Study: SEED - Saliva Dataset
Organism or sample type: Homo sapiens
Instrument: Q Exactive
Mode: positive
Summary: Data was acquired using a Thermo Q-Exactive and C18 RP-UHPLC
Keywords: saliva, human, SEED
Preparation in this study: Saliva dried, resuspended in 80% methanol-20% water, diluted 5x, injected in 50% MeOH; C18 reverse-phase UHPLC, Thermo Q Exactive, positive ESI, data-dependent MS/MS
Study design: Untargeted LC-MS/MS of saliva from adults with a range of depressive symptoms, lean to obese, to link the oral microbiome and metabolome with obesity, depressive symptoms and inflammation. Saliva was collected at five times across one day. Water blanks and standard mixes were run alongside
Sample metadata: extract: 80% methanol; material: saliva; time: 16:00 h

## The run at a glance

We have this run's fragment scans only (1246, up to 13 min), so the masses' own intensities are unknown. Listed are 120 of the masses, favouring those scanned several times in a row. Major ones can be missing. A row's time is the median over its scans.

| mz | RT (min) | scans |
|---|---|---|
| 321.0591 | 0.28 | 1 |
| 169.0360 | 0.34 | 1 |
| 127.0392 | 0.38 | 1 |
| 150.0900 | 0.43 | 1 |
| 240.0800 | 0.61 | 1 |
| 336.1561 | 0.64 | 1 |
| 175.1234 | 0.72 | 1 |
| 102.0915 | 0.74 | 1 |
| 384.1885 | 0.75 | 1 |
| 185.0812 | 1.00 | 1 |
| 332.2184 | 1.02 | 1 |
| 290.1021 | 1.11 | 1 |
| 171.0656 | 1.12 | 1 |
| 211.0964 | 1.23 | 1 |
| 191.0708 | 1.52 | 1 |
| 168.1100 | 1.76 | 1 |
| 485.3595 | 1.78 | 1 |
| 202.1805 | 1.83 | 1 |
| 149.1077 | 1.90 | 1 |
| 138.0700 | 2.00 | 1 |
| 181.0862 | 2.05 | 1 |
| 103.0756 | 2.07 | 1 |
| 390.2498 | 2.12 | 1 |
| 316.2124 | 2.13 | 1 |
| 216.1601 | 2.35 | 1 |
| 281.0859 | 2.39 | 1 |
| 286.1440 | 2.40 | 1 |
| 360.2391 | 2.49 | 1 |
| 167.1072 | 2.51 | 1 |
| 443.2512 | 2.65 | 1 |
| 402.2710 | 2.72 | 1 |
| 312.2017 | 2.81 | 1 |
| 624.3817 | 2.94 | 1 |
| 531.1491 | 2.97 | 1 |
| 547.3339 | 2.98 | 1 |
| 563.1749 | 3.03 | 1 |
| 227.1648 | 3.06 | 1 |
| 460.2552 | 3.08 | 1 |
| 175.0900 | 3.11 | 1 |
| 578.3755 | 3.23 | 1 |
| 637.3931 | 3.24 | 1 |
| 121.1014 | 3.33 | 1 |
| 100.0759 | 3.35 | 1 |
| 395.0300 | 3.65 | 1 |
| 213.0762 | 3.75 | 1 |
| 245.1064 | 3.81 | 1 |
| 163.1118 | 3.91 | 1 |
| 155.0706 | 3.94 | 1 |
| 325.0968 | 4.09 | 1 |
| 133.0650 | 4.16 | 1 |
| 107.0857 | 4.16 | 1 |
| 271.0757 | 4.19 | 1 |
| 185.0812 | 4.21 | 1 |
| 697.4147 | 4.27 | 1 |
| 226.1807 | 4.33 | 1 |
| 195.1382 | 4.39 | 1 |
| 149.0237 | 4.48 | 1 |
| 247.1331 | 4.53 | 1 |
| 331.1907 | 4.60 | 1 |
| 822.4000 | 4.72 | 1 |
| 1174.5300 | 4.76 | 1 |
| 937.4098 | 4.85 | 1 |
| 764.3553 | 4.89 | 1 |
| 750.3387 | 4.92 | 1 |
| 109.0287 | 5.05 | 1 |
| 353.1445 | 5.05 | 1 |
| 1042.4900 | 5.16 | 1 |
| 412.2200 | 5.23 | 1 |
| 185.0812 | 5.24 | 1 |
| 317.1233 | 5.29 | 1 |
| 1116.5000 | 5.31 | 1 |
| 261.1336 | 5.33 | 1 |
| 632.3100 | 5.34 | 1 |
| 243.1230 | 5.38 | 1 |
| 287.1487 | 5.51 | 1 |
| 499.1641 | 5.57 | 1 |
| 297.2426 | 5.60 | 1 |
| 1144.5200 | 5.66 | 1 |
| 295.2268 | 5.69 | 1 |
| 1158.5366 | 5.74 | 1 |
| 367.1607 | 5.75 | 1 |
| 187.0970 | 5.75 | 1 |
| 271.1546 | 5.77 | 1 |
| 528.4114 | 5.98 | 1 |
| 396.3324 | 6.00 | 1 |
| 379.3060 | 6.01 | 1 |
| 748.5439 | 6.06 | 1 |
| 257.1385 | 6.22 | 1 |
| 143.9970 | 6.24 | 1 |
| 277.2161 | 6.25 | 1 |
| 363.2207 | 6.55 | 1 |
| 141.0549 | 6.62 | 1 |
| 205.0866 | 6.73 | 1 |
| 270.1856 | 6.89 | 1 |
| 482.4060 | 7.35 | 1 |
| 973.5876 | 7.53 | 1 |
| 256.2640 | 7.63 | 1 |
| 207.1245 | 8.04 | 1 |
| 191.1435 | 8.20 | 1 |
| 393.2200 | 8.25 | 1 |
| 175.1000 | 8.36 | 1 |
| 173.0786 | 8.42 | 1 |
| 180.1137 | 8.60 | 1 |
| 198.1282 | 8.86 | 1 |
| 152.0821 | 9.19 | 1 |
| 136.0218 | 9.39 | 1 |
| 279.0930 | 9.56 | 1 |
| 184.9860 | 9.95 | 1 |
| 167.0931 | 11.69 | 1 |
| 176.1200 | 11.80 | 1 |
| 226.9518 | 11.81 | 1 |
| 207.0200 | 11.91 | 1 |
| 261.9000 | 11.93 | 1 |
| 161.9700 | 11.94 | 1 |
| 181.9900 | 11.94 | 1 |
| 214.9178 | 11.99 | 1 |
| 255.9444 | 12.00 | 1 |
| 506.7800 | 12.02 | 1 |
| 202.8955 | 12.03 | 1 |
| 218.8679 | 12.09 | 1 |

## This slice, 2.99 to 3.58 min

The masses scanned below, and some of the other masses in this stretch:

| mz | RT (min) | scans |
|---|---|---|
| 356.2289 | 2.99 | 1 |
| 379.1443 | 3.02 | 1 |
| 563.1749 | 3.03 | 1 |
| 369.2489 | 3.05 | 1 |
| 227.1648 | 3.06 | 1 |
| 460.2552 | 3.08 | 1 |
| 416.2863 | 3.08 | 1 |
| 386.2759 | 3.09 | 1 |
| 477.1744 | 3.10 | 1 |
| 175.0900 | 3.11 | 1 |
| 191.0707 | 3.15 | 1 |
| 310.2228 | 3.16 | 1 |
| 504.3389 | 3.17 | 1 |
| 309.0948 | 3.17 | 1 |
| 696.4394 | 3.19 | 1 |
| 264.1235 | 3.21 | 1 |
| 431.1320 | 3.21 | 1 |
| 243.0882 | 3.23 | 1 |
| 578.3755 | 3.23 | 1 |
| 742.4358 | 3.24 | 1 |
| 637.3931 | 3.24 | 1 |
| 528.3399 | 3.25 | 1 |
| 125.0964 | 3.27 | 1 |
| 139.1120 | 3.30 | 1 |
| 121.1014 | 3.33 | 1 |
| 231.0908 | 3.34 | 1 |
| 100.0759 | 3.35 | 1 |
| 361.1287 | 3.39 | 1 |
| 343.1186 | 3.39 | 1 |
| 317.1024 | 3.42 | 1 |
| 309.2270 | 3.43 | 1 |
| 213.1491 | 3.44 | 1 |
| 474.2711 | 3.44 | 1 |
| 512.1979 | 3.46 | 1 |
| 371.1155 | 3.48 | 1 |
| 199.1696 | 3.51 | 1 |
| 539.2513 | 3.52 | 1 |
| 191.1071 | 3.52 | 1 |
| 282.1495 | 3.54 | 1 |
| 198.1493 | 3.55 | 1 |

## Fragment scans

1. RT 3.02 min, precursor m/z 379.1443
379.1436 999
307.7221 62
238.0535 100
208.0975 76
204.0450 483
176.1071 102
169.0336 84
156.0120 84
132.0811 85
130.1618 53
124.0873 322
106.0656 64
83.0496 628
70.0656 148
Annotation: Tentative formulas, best first: C17H23N4O4S+, score 0.56. If right, neutral C17H22N4O4S, [M+H]+. Assuming C17H23N4O4S+: fragment formulas: 124.0873 C6H10N3+, 83.0496 C5H7O+. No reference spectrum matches.

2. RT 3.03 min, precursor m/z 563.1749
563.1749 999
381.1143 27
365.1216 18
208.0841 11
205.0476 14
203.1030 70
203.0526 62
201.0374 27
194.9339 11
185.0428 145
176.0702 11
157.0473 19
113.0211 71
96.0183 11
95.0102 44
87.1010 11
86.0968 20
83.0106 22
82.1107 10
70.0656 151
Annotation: Fragments with one fitting formula: 86.0968 C5H12N+, 70.0656 C4H8N+. Possible markers: 70.0656 (proline immonium). No confident formula. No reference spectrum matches.

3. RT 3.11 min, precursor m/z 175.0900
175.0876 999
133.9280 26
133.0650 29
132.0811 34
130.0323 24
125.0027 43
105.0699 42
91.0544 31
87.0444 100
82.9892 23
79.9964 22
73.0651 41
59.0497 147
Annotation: Neutral losses: C2H7N to 130.0323. Fragments with one fitting formula: 73.0651 C4H9O+, 59.0497 C3H7O+. No confident formula. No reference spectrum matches.

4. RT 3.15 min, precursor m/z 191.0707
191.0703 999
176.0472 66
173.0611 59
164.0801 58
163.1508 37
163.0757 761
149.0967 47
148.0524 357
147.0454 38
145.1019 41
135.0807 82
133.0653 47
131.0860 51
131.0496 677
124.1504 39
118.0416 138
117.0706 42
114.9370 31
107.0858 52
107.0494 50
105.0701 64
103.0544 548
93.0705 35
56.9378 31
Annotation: The ion is C11H11O3+.

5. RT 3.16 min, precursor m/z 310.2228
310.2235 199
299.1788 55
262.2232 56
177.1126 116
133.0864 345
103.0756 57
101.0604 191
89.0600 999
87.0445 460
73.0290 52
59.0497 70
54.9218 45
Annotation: Fragment formulas: 133.0864 C6H13O3+, 89.0600 C4H9O2+, 87.0445 C4H7O2+. Ion C14H32NO6+, likely [M+NH4]+ of C14H28O6; structure open.
Candidates for C14H28O6 [M+NH4]+, with the chance of each:
- 0.06 C1COCCCOCCOCCOCCOCCOC1 (in silico)
- 0.06 C1COCCOCCCOCCOCCOCCOC1 (in silico)
- 0.06 2,3-dimethyl-1,4,7,10,13,16-hexaoxacyclooctadecane, CC1OCCOCCOCCOCCOCCOC1C
- 0.03 CC1COCC(C)OCCOCCOCCOCCO1 (in silico)
- 0.79 none of these

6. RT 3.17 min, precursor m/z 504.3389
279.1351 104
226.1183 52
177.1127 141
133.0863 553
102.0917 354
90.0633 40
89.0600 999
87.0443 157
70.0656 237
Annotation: Fragment formulas: 177.1127 C8H17O4+, 133.0863 C6H13O3+, 89.0600 C4H9O2+, 87.0443 C4H7O2+. The ion is C22H50NO11+.

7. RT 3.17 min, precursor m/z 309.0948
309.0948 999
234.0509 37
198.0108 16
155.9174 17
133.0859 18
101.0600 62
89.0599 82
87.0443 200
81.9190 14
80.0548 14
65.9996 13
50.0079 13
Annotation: Fragments: 101.0600 C5H9O2+, 89.0599 C4H9O2+, 87.0443 C4H7O2+. Ion formula probably C13H18NaO7+.

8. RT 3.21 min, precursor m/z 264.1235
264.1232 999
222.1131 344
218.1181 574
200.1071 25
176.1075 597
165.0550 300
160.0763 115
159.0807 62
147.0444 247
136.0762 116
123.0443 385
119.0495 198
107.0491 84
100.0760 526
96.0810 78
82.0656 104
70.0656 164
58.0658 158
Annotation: Assigned ions: 218.1181 C13H16NO2+, 176.1075 C11H14NO+. Ion C14H18NO4+, likely [M+H]+ of C14H17NO4; structure open.
Candidates for C14H17NO4 [M+H]+, with the chance of each:
- 0.11 CC(=O)C=C(C)NC(Cc1ccc(O)cc1)C(=O)O (in silico)
- 0.89 none of these

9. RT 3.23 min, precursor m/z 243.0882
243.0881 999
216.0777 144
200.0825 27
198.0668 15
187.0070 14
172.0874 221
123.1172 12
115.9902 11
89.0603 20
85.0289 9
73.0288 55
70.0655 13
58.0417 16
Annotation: Fragment formulas: 216.0777 C11H10N3O2+, 200.0825 C11H10N3O+, 198.0668 C11H8N3O+, 172.0874 C10H10N3+, 85.0289 C4H5O2+, 73.0288 C3H5O2+. [M+H]+ of C12H10N4O2: lumichrome, Cc1cc2nc3[nH]c(=O)[nH]c(=O)c3nc2cc1C.
Candidates for C12H10N4O2 [M+H]+, with the chance of each:
- 0.91 lumichrome, Cc1cc2nc3[nH]c(=O)[nH]c(=O)c3nc2cc1C
- 0.09 none of these

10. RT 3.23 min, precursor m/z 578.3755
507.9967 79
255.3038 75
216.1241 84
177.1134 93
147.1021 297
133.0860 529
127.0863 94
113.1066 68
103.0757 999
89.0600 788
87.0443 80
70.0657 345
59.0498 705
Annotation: The ion is C25H56NO13+.

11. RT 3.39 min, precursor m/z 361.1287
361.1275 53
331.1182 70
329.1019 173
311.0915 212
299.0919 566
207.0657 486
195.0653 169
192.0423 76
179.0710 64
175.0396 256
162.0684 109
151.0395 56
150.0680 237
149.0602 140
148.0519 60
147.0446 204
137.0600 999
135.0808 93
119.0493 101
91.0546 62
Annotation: The ion is C19H21O7+.

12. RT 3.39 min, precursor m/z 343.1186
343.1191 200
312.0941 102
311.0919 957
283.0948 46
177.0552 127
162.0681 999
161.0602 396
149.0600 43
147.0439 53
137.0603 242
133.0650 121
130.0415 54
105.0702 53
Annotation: Fragment formulas: 311.0919 C18H15O5+, 161.0602 C10H9O2+, 137.0603 C8H9O2+. The ion is C19H19O6+.

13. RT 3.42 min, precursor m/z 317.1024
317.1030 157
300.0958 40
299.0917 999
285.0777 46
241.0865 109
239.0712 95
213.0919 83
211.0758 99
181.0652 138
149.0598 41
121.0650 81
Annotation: Peaks explained: 299.0917 C17H15O5+, 181.0652 C13H9O+. Ion C17H17O6+, likely [M+H]+ of C17H16O6; structure open.

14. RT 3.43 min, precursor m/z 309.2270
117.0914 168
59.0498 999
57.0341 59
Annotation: Ion C15H33O6+, likely [M+H]+ of C15H32O6; structure open.
Candidates for C15H32O6 [M+H]+, with the chance of each:
- 0.28 PPG (5), CC(O)COC(C)COC(C)COC(C)COC(C)CO
- 0.08 CC(O)COCC(C)OC(C)COCC(C)OC(C)CO
- 0.04 CC(O)COC(C)COCC(C)OCC(C)OCC(C)O
- 0.03 OCCCOCCCOCCCOCCCOCCCO
- 0.57 none of these

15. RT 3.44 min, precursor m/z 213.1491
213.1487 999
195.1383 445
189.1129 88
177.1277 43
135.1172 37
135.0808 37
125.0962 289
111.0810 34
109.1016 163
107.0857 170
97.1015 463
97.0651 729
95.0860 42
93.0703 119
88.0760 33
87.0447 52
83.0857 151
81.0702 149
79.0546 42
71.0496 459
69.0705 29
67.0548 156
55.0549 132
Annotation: Fragments: 97.1015 C7H13+, 97.0651 C6H9O+. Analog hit: 12-Hydroxy lauric acid | O=C(O)CCCCCCCCCCCO | [M+H-H2O]+ | delta +13.9793 | +O -H2. (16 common, 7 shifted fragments) That gives C12H21O3+. The scaffold is a hypothesis.

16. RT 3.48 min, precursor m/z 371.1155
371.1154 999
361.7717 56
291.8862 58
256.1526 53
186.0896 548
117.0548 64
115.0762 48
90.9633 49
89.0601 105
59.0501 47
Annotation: Ion C16H20N4NaO3S+, likely [M+Na]+ of C16H20N4O3S; structure open. Another ion of the same compound would help confirm this.

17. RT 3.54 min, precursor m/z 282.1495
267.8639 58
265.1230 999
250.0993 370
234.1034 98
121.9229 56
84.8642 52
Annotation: The ion is C18H20NO2+.

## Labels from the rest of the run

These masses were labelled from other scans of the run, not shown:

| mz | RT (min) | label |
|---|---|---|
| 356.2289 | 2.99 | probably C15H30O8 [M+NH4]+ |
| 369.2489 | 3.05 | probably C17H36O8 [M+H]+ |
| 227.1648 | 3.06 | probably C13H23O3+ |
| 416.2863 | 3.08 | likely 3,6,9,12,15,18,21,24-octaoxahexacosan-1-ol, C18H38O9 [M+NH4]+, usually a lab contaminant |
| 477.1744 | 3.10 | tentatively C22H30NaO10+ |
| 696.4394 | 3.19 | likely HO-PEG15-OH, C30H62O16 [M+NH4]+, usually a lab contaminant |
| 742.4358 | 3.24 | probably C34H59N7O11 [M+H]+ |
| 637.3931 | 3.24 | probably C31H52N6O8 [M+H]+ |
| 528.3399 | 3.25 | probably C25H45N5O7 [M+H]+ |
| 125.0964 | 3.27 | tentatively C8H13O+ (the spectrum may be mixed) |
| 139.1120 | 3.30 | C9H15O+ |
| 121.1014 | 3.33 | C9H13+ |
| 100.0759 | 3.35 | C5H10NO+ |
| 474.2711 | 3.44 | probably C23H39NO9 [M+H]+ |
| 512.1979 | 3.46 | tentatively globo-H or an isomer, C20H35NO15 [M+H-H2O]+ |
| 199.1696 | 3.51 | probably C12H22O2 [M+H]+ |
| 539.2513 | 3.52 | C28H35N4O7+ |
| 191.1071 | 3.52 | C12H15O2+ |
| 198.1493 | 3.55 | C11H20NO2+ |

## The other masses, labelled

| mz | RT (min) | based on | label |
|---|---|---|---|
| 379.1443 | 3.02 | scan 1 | unlabelled |
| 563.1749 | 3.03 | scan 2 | unlabelled |
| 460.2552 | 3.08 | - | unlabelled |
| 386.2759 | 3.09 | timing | probably [M+NH4]+ of the molecule that gives 369.2489 (C17H36O8) |
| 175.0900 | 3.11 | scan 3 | unlabelled |
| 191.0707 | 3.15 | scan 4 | C11H11O3+ |
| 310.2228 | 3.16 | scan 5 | probably C14H28O6 [M+NH4]+ |
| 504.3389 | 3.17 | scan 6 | C22H50NO11+ |
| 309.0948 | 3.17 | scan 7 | tentatively C13H18NaO7+ |
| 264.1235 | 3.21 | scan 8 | probably C14H17NO4 [M+H]+ |
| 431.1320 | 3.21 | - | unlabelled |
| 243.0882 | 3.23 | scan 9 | lumichrome, C12H10N4O2 [M+H]+ |
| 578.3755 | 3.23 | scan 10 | C25H56NO13+ |
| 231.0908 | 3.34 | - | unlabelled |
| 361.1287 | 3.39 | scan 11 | C19H21O7+ |
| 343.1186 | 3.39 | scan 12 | C19H19O6+ |
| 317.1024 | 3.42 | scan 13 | probably C17H16O6 [M+H]+ |
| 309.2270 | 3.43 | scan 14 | probably C15H32O6 [M+H]+ |
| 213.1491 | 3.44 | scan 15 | C12H21O3+ |
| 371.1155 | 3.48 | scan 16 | probably C16H20N4O3S [M+Na]+ |
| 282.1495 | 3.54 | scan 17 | C18H20NO2+ |

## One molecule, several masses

- At 3.05 min, 2 masses probably come from one molecule, C17H36O8: 369.2489 [M+H]+ and 386.2759 [M+NH4]+.